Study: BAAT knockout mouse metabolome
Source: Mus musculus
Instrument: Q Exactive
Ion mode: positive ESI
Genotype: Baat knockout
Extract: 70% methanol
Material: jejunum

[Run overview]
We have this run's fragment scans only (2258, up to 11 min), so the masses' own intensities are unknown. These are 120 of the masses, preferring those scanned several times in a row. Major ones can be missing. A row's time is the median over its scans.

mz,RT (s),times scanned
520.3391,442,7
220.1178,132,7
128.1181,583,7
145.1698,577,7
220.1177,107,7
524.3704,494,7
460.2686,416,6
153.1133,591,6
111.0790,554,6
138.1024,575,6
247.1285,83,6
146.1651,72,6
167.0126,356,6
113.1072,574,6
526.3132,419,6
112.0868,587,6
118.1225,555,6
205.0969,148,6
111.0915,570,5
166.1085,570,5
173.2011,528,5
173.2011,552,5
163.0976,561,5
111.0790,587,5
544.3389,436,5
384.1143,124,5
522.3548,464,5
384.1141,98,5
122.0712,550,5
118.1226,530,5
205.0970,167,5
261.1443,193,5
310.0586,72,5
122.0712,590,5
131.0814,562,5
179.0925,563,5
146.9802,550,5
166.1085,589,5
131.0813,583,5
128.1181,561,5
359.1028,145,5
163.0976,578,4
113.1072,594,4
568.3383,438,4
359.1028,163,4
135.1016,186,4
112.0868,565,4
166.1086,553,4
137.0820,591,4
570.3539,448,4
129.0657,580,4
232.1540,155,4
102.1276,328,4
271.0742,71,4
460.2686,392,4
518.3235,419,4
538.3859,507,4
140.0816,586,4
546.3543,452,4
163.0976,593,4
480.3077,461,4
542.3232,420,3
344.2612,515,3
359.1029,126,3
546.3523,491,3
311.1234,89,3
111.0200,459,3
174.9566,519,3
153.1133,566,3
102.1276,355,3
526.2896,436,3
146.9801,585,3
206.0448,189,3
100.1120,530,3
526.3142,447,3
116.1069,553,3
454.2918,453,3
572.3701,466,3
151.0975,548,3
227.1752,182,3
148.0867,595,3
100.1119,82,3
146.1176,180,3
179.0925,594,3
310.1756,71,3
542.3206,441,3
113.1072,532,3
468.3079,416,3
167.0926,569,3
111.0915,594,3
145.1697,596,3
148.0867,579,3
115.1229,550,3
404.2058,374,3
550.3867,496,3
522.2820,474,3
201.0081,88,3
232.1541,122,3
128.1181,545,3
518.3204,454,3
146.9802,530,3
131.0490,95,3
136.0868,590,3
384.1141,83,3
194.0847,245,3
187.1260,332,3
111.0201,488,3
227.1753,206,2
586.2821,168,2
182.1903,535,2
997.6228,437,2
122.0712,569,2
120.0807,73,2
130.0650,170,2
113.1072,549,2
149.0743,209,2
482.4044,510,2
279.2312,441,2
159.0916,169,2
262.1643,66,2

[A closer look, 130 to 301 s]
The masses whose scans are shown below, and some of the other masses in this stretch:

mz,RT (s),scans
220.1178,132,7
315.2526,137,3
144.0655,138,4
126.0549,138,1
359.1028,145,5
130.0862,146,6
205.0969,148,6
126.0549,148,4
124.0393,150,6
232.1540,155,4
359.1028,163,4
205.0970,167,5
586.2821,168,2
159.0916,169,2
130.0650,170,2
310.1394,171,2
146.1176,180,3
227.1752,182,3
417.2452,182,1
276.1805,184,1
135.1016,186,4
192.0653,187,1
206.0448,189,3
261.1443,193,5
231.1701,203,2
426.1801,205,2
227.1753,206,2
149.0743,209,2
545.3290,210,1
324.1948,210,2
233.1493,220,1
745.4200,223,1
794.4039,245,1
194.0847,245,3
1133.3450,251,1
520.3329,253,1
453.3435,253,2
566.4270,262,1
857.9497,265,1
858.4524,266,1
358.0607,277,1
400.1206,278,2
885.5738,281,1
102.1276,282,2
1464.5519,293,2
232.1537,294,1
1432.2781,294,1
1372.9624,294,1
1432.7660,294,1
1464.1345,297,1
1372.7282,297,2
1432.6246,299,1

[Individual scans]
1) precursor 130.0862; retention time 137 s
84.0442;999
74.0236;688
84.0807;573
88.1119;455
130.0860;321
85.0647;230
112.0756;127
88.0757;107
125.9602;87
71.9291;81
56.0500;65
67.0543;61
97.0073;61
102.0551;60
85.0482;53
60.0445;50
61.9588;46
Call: The ion is C6H12NO2+. (p = 1.00).
Candidates for C6H13NO3 [M+H-H2O]+, with the chance of each:
- Hydroxyisoleucine, CC(O)C(C)C(N)C(=O)O, p=0.10
- 2-amino-4-hydroxyhexanoic acid, CCC(O)CC(N)C(=O)O, p=0.05
- not listed, p=0.85
Peak assignments:
- 56.0500 C3H6N+
- 60.0445 C2H6NO+
- 67.0543 C5H7+
- 74.0236 C2H4NO2+
- 84.0442 C4H6NO+
- 84.0807 C5H10N+
- 85.0647 C5H9O+
- 88.0757 C4H10NO+
- 102.0551 C4H8NO2+
- 112.0756 C6H10NO+
- 130.0860 C6H12NO2+ precursor

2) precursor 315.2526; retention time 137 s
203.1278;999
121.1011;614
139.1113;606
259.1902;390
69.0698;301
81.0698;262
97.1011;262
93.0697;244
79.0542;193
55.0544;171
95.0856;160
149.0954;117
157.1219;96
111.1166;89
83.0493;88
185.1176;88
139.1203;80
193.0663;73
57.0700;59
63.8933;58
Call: Dibutyl sebacate, C18H34O4, [M+H]+, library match (level 2). SMILES C(CCCCCCC(=O)OCCCC)CC(=O)OCCCC.
Peak assignments:
- 55.0544 C4H7+
- 57.0700 C4H9+ (piece *CCCC)
- 69.0698 C5H9+
- 79.0542 C6H7+
- 81.0698 C6H9+
- 83.0493 C5H7O+
- 93.0697 C7H9+
- 95.0856 C7H11+
- 97.1011 C7H13+
- 111.1166 C8H15+
- 121.1011 C9H13+
- 139.1113 C9H15O+
- 149.0954 C10H13O+
- 157.1219 C9H17O2+ (piece *CCCCC(=O)OCCCC)
- 185.1176 C10H17O3+
- 203.1278 C10H19O4+
- 259.1902 C14H27O4+ (piece *OC(=O)CCCCCCCCC(=O)OCCCC)

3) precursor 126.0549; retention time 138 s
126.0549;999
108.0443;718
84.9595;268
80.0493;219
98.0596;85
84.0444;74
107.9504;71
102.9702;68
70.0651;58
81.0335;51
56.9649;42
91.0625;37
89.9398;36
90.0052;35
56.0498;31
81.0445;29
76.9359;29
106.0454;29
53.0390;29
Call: Ion C6H8NO2+, likely [M+H]+ of C6H7NO2; structure open. (p = 0.92).
Candidates for C6H7NO2 [M+H]+, with the chance of each:
- 4-aminobenzene-1,3-diol, Nc1ccc(O)cc1O, p=0.14
- 4-Aminocatechol, Nc1ccc(O)c(O)c1, p=0.12
- 3-aminobenzene-1,2-diol, Nc1cccc(O)c1O, p=0.07
- 2-aminobenzene-1,3-diol, Nc1c(O)cccc1O, p=0.05
- aminohydroquinone, Nc1cc(O)ccc1O, p=0.04
- not listed, p=0.58
Peak assignments:
- 56.0498 C3H6N+
- 70.0651 C4H8N+
- 80.0493 C5H6N+
- 81.0335 C5H5O+
- 84.0444 C4H6NO+
- 98.0596 C5H8NO+
- 108.0443 C6H6NO+
- 126.0549 C6H8NO2+ precursor

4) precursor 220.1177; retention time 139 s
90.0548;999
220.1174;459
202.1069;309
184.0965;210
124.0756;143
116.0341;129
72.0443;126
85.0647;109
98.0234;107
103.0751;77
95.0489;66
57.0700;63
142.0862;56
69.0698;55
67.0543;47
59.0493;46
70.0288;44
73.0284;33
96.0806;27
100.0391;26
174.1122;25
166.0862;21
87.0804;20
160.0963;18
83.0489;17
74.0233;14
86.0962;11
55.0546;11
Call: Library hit: pantothenic acid; C9H17NO5; [M+H]+; CC(C)(CO)C(O)C(=O)NCCC(=O)O.
Peak assignments:
- 57.0700 C4H9+
- 59.0493 C3H7O+
- 67.0543 C5H7+
- 69.0698 C5H9+
- 70.0288 C3H4NO+
- 72.0443 C3H6NO+
- 73.0284 C3H5O2+
- 74.0233 C2H4NO2+
- 83.0489 C5H7O+
- 85.0647 C5H9O+
- 86.0962 C5H12N+
- 87.0804 C5H11O+
- 90.0548 C3H8NO2+
- 95.0489 C6H7O+
- 96.0806 C6H10N+
- 98.0234 C4H4NO2+
- 100.0391 C4H6NO2+
- 103.0751 C5H11O2+ (piece *C(O)C(C)(C)CO)
- 116.0341 C4H6NO3+ (piece *C(=O)NCCC(=O)O)
- 124.0756 C7H10NO+
- 142.0862 C7H12NO2+
- 160.0963 C7H14NO3+ (piece *CNC(=O)C(O)C(C)(C)CO)
- 166.0862 C9H12NO2+
- 174.1122 C8H16NO3+
- 184.0965 C9H14NO3+
- 202.1069 C9H16NO4+
- 220.1174 C9H18NO5+ precursor

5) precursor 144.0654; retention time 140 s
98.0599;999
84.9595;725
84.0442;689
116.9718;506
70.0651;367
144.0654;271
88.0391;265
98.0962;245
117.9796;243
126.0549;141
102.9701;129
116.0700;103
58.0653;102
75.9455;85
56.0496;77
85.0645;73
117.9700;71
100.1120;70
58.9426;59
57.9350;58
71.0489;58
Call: The ion is C6H10NO3+. (p = 0.99).
Peak assignments:
- 56.0496 C3H6N+
- 58.0653 C3H8N+
- 70.0651 C4H8N+
- 71.0489 C4H7O+
- 84.0442 C4H6NO+
- 85.0645 C5H9O+
- 88.0391 C3H6NO2+
- 98.0599 C5H8NO+
- 116.0700 C5H10NO2+
- 126.0549 C6H8NO2+
- 144.0654 C6H10NO3+ precursor

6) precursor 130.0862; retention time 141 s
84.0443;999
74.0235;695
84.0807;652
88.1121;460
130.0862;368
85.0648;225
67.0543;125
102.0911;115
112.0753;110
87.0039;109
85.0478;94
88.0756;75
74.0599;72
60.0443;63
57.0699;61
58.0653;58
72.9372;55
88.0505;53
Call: The ion is C6H12NO2+. (p = 1.00).
Candidates for C6H13NO3 [M+H-H2O]+, with the chance of each:
- Hydroxyisoleucine, CC(O)C(C)C(N)C(=O)O, p=0.10
- 2-amino-4-hydroxyhexanoic acid, CCC(O)CC(N)C(=O)O, p=0.05
- not listed, p=0.85
Peak assignments:
- 57.0699 C4H9+
- 58.0653 C3H8N+
- 60.0443 C2H6NO+
- 67.0543 C5H7+
- 74.0235 C2H4NO2+
- 74.0599 C3H8NO+
- 84.0443 C4H6NO+
- 84.0807 C5H10N+
- 85.0648 C5H9O+
- 88.0756 C4H10NO+
- 102.0911 C5H12NO+
- 112.0753 C6H10NO+
- 130.0862 C6H12NO2+ precursor

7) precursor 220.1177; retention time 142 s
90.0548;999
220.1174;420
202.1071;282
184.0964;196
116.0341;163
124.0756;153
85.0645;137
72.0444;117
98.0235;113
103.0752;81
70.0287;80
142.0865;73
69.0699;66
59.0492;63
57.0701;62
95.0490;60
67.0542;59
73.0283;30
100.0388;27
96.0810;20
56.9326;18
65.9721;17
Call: [M+H]+, C9H17NO5, CC(C)(CO)C(O)C(=O)NCCC(=O)O, pantothenic acid [level 2].
Peak assignments:
- 57.0701 C4H9+
- 59.0492 C3H7O+
- 67.0542 C5H7+
- 69.0699 C5H9+
- 70.0287 C3H4NO+
- 72.0444 C3H6NO+
- 73.0283 C3H5O2+
- 85.0645 C5H9O+
- 90.0548 C3H8NO2+
- 95.0490 C6H7O+
- 96.0810 C6H10N+
- 98.0235 C4H4NO2+
- 100.0388 C4H6NO2+
- 103.0752 C5H11O2+ (piece *C(O)C(C)(C)CO)
- 116.0341 C4H6NO3+ (piece *C(=O)NCCC(=O)O)
- 124.0756 C7H10NO+
- 142.0865 C7H12NO2+
- 184.0964 C9H14NO3+
- 202.1071 C9H16NO4+
- 220.1174 C9H18NO5+ precursor

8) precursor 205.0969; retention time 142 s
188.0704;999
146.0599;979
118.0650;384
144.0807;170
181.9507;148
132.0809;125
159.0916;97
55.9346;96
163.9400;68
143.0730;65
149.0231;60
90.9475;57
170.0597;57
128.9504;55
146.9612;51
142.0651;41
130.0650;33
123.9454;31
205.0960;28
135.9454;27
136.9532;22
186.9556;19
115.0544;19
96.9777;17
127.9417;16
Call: [M+H]+ of Tryptophan (C11H12N2O2); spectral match. c1(CC(N)C(=O)O)c[nH]c2ccccc12.
Peak assignments:
- 115.0544 C9H7+
- 118.0650 C8H8N+ (piece *c1c[nH]c2ccccc12)
- 130.0650 C9H8N+ indolylmethyl (quinolinium)
- 132.0809 C9H10N+ (piece *Cc1c[nH]c2ccccc12)
- 142.0651 C10H8N+
- 144.0807 C10H10N+
- 146.0599 C9H8NO+
- 159.0916 C10H11N2+ tryptophan immonium
- 170.0597 C11H8NO+
- 188.0704 C11H10NO2+
- 205.0960 C11H13N2O2+ precursor

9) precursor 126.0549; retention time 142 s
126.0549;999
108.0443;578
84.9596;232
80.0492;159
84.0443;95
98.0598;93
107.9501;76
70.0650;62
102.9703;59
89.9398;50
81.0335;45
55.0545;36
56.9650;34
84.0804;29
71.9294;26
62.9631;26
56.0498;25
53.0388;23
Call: The ion is C6H8NO2+. (p = 1.00).
Candidates for C6H7NO2 [M+H]+, with the chance of each:
- 4-Aminocatechol, Nc1ccc(O)c(O)c1, p=0.16
- 4-aminobenzene-1,3-diol, Nc1ccc(O)cc1O, p=0.06
- CC(=O)c1cc[nH]c1O (in silico), p=0.03
- not listed, p=0.75
Peak assignments:
- 53.0388 C4H5+
- 55.0545 C4H7+
- 56.0498 C3H6N+
- 70.0650 C4H8N+
- 80.0492 C5H6N+
- 81.0335 C5H5O+
- 84.0443 C4H6NO+
- 98.0598 C5H8NO+
- 108.0443 C6H6NO+
- 126.0549 C6H8NO2+ precursor

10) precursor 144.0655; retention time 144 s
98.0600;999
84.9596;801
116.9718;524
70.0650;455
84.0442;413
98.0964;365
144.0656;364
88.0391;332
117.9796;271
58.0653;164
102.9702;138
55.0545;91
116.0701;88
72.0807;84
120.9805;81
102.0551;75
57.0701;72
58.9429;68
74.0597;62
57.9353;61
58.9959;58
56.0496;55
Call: The ion is C6H10NO3+. (p = 0.99).
Peak assignments:
- 55.0545 C4H7+
- 56.0496 C3H6N+
- 57.0701 C4H9+
- 58.0653 C3H8N+
- 70.0650 C4H8N+
- 72.0807 C4H10N+
- 74.0597 C3H8NO+
- 84.0442 C4H6NO+
- 88.0391 C3H6NO2+
- 98.0600 C5H8NO+
- 102.0551 C4H8NO2+
- 116.0701 C5H10NO2+
- 144.0656 C6H10NO3+ precursor

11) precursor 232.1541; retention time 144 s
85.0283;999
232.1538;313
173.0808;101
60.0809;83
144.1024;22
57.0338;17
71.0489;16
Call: C11H22NO4, seen as [M]+: CAR 4:0.
Peak assignments:
- 57.0338 C3H5O+
- 60.0809 C3H10N+
- 71.0489 C4H7O+
- 85.0283 C4H5O2+
- 144.1024 C7H14NO2+
- 173.0808 C8H13O4+
- 232.1538 C11H22NO4+ precursor

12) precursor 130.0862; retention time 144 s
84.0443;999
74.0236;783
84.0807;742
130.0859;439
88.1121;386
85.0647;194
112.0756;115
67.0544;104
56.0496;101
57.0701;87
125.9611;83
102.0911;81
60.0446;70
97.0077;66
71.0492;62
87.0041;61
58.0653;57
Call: The ion is C6H12NO2+. (p = 1.00). Likely class: Carboxylic acids and derivatives.
Candidates for C6H13NO3 [M+H-H2O]+, with the chance of each:
- Hydroxyisoleucine, CC(O)C(C)C(N)C(=O)O, p=0.10
- 2-amino-4-hydroxyhexanoic acid, CCC(O)CC(N)C(=O)O, p=0.05
- not listed, p=0.85
Peak assignments:
- 56.0496 C3H6N+
- 57.0701 C4H9+
- 58.0653 C3H8N+
- 60.0446 C2H6NO+
- 67.0544 C5H7+
- 71.0492 C4H7O+
- 74.0236 C2H4NO2+
- 84.0443 C4H6NO+
- 84.0807 C5H10N+
- 85.0647 C5H9O+
- 102.0911 C5H12NO+
- 112.0756 C6H10NO+
- 130.0859 C6H12NO2+ precursor

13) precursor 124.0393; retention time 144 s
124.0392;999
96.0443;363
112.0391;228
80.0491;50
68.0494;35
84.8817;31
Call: The ion is C6H6NO2+. (p = 0.98).
Candidates for C6H5NO2 [M+H]+, with the chance of each:
- 5-hydroxypyridine-2-carbaldehyde, O=Cc1ccc(O)cn1, p=0.10
- 3-hydroxypyridine-2-carbaldehyde, O=Cc1ncccc1O, p=0.04
- 4-oxo-1H-pyridine-2-carbaldehyde, O=Cc1cc(=O)cc[nH]1, p=0.04
- [1,3]dioxolo[4,5-b]pyridine, c1cnc2c(c1)OCO2, p=0.04
- not listed, p=0.78
Peak assignments:
- 68.0494 C4H6N+
- 80.0491 C5H6N+
- 96.0443 C5H6NO+
- 124.0392 C6H6NO2+ precursor

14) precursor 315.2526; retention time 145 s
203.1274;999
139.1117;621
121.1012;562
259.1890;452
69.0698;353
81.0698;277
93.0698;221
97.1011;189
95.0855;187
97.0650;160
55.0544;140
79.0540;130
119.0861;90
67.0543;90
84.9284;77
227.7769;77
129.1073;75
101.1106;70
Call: Neutral formula C18H34O4 ([M+H]+); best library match Dibutyl sebacate, SMILES C(CC)COC(=O)CCCCCCCCC(=O)OCCCC.
Peak assignments:
- 55.0544 C4H7+
- 67.0543 C5H7+
- 69.0698 C5H9+
- 79.0540 C6H7+
- 81.0698 C6H9+
- 93.0698 C7H9+
- 95.0855 C7H11+
- 97.0650 C6H9O+
- 97.1011 C7H13+
- 119.0861 C9H11+
- 121.1012 C9H13+
- 139.1117 C9H15O+
- 203.1274 C10H19O4+

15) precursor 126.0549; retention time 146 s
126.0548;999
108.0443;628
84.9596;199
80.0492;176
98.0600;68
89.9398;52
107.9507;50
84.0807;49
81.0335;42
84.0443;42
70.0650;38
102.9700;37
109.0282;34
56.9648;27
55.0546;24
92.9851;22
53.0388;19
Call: Ion C6H8NO2+, likely [M+H]+ of C6H7NO2; structure open. (p = 0.94).
Candidates for C6H7NO2 [M+H]+, with the chance of each:
- 4-aminobenzene-1,3-diol, Nc1ccc(O)cc1O, p=0.15
- 4-Aminocatechol, Nc1ccc(O)c(O)c1, p=0.12
- 3-aminobenzene-1,2-diol, Nc1cccc(O)c1O, p=0.07
- 2-aminobenzene-1,3-diol, Nc1c(O)cccc1O, p=0.05
- aminohydroquinone, Nc1cc(O)ccc1O, p=0.04
- not listed, p=0.57
Peak assignments:
- 70.0650 C4H8N+
- 80.0492 C5H6N+
- 81.0335 C5H5O+
- 84.0443 C4H6NO+
- 98.0600 C5H8NO+
- 108.0443 C6H6NO+
- 109.0282 C6H5O2+
- 126.0548 C6H8NO2+ precursor

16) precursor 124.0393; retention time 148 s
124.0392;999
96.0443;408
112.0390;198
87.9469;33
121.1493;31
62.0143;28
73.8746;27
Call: Ion C6H6NO2+, likely [M+H]+ of C6H5NO2; structure open. (p = 0.93).
Peak assignments:
- 96.0443 C5H6NO+
- 124.0392 C6H6NO2+ precursor

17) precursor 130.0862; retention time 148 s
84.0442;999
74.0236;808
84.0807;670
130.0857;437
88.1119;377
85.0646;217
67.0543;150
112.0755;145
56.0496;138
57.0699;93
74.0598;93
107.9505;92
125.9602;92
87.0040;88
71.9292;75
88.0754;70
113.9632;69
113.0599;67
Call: The ion is C6H12NO2+. (p = 1.00).
Candidates for C6H13NO3 [M+H-H2O]+, with the chance of each:
- Hydroxyisoleucine, CC(O)C(C)C(N)C(=O)O, p=0.10
- 2-amino-4-hydroxyhexanoic acid, CCC(O)CC(N)C(=O)O, p=0.05
- not listed, p=0.85
Peak assignments:
- 56.0496 C3H6N+
- 57.0699 C4H9+
- 67.0543 C5H7+
- 74.0236 C2H4NO2+
- 74.0598 C3H8NO+
- 84.0442 C4H6NO+
- 84.0807 C5H10N+
- 85.0646 C5H9O+
- 88.0754 C4H10NO+
- 112.0755 C6H10NO+
- 113.0599 C6H9O2+
- 130.0857 C6H12NO2+ precursor

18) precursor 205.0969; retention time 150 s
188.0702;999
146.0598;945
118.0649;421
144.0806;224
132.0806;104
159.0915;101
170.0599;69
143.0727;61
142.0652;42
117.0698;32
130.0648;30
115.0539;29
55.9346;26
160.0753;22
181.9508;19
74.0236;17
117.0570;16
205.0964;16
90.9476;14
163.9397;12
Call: Tryptophan, C11H12N2O2, [M+H]+, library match (level 2). SMILES NC(Cc1c[nH]c2ccccc12)C(=O)O.
Peak assignments:
- 74.0236 C2H4NO2+
- 115.0539 C9H7+
- 117.0698 C9H9+
- 118.0649 C8H8N+ (piece *c1c[nH]c2ccccc12)
- 130.0648 C9H8N+ indolylmethyl (quinolinium)
- 132.0806 C9H10N+ (piece *Cc1c[nH]c2ccccc12)
- 142.0652 C10H8N+
- 144.0806 C10H10N+
- 146.0598 C9H8NO+
- 159.0915 C10H11N2+ tryptophan immonium
- 160.0753 C10H10NO+
- 170.0599 C11H8NO+
- 188.0702 C11H10NO2+
- 205.0964 C11H13N2O2+ precursor

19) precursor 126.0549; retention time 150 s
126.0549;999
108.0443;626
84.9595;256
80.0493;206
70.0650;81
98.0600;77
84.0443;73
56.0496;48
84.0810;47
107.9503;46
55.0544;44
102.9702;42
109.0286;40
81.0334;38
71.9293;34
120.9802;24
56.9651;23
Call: Ion C6H8NO2+, likely [M+H]+ of C6H7NO2; structure open. (p = 0.94).
Candidates for C6H7NO2 [M+H]+, with the chance of each:
- 4-aminobenzene-1,3-diol, Nc1ccc(O)cc1O, p=0.15
- 4-Aminocatechol, Nc1ccc(O)c(O)c1, p=0.12
- 3-aminobenzene-1,2-diol, Nc1cccc(O)c1O, p=0.07
- 2-aminobenzene-1,3-diol, Nc1c(O)cccc1O, p=0.05
- aminohydroquinone, Nc1cc(O)ccc1O, p=0.04
- not listed, p=0.57
Peak assignments:
- 55.0544 C4H7+
- 56.0496 C3H6N+
- 70.0650 C4H8N+
- 80.0493 C5H6N+
- 81.0334 C5H5O+
- 84.0443 C4H6NO+
- 98.0600 C5H8NO+
- 108.0443 C6H6NO+
- 109.0286 C6H5O2+
- 126.0549 C6H8NO2+ precursor

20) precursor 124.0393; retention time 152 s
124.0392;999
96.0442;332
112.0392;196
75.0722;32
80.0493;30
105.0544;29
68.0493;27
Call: The ion is C6H6NO2+. (p = 1.00).
Peak assignments:
- 68.0493 C4H6N+
- 80.0493 C5H6N+
- 96.0442 C5H6NO+
- 124.0392 C6H6NO2+ precursor

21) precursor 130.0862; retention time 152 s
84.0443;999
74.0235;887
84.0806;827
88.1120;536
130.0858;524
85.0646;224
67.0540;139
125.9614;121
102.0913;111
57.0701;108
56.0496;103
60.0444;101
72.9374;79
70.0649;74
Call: The ion is C6H12NO2+. (p = 1.00).
Candidates for C6H13NO3 [M+H-H2O]+, with the chance of each:
- Hydroxyisoleucine, CC(O)C(C)C(N)C(=O)O, p=0.10
- 2-amino-4-hydroxyhexanoic acid, CCC(O)CC(N)C(=O)O, p=0.05
- not listed, p=0.85
Peak assignments:
- 56.0496 C3H6N+
- 57.0701 C4H9+
- 60.0444 C2H6NO+
- 67.0540 C5H7+
- 70.0649 C4H8N+
- 74.0235 C2H4NO2+
- 84.0443 C4H6NO+
- 84.0806 C5H10N+
- 85.0646 C5H9O+
- 102.0913 C5H12NO+
- 130.0858 C6H12NO2+ precursor

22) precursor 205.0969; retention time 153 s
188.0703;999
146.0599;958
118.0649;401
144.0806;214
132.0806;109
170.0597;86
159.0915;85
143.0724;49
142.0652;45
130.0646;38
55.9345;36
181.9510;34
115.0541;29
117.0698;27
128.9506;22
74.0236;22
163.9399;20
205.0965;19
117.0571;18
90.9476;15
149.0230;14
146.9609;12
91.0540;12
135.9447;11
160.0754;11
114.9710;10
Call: [M+H]+, C11H12N2O2, NC(Cc1c[nH]c2ccccc12)C(=O)O, Tryptophan [level 2].
Peak assignments:
- 74.0236 C2H4NO2+
- 91.0540 C7H7+
- 115.0541 C9H7+
- 117.0698 C9H9+
- 118.0649 C8H8N+ (piece *c1c[nH]c2ccccc12)
- 130.0646 C9H8N+ indolylmethyl (quinolinium)
- 132.0806 C9H10N+ (piece *Cc1c[nH]c2ccccc12)
- 142.0652 C10H8N+
- 144.0806 C10H10N+
- 146.0599 C9H8NO+
- 159.0915 C10H11N2+ tryptophan immonium
- 160.0754 C10H10NO+
- 170.0597 C11H8NO+
- 188.0703 C11H10NO2+
- 205.0965 C11H13N2O2+ precursor

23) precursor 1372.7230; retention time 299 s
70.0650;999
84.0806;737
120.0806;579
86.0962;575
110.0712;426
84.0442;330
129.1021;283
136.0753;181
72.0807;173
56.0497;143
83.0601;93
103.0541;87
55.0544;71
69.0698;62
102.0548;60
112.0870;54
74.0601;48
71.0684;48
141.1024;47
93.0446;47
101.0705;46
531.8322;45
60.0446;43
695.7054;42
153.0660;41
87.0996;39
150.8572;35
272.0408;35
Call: Tentative composition C64H114N3O24S2+. Another ion of the same compound would help confirm this. (p = 0.73).
Peak assignments:
- 55.0544 C4H7+
- 56.0497 C3H6N+
- 60.0446 C2H6NO+
- 69.0698 C5H9+
- 70.0650 C4H8N+
- 72.0807 C4H10N+
- 74.0601 C3H8NO+
- 83.0601 C4H7N2+
- 84.0442 C4H6NO+
- 84.0806 C5H10N+
- 86.0962 C5H12N+
- 93.0446 C5H5N2+
- 101.0705 C4H9N2O+
- 102.0548 C4H8NO2+
- 103.0541 C8H7+
- 110.0712 C5H8N3+
- 112.0870 C5H10N3+
- 120.0806 C8H10N+
- 129.1021 C6H13N2O+
- 136.0753 C8H10NO+
- 141.1024 C7H13N2O+
- 153.0660 C7H9N2O2+

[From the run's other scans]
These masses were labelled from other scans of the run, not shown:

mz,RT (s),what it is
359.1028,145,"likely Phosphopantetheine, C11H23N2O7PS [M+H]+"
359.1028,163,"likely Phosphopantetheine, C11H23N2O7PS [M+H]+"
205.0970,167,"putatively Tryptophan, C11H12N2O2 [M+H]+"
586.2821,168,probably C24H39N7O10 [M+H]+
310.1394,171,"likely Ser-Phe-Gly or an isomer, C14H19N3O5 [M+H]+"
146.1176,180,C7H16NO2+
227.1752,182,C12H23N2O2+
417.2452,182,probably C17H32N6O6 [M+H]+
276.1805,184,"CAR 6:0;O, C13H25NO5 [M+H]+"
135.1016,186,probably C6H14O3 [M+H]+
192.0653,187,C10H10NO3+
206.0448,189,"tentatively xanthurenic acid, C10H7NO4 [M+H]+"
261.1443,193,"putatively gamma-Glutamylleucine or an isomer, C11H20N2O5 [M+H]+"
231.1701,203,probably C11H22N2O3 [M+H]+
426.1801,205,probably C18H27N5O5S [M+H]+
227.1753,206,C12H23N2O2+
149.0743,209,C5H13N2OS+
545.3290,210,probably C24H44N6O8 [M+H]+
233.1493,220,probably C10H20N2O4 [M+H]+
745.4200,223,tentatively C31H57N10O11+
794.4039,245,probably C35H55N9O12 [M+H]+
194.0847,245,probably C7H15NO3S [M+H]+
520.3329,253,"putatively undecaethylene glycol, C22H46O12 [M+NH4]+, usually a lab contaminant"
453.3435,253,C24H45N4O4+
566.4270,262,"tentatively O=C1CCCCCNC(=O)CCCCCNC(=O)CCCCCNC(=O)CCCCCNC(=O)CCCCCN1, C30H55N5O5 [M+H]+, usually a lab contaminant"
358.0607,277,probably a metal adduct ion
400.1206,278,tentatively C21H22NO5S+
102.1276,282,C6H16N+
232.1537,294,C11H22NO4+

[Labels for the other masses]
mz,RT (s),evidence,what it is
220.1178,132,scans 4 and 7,"putatively pantothenic acid, C9H17NO5 [M+H]+"
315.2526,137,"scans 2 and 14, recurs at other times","putatively Dibutyl sebacate, C18H34O4 [M+H]+, usually a lab contaminant (perhaps background, or a peak's tail)"
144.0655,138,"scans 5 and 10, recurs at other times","C6H10NO3+ (perhaps background, or a peak's tail)"
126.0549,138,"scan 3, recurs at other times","probably C6H7NO2 [M+H]+ (perhaps background, or a peak's tail)"
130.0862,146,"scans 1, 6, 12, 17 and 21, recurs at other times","C6H12NO2+ (perhaps background, or a peak's tail)"
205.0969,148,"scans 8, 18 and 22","putatively Tryptophan, C11H12N2O2 [M+H]+"
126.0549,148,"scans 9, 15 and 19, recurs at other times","probably C6H7NO2 [M+H]+ (perhaps background, or a peak's tail)"
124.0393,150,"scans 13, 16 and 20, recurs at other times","probably C6H5NO2 [M+H]+ (perhaps background, or a peak's tail)"
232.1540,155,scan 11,"putatively CAR 4:0, C11H22NO4 [M]+"
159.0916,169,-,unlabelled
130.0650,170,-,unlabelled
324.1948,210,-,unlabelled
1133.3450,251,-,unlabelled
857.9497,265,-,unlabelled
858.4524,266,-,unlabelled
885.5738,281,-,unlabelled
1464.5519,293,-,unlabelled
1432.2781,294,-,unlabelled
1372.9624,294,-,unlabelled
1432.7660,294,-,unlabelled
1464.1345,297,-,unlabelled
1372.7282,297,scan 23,tentatively C64H114N3O24S2+
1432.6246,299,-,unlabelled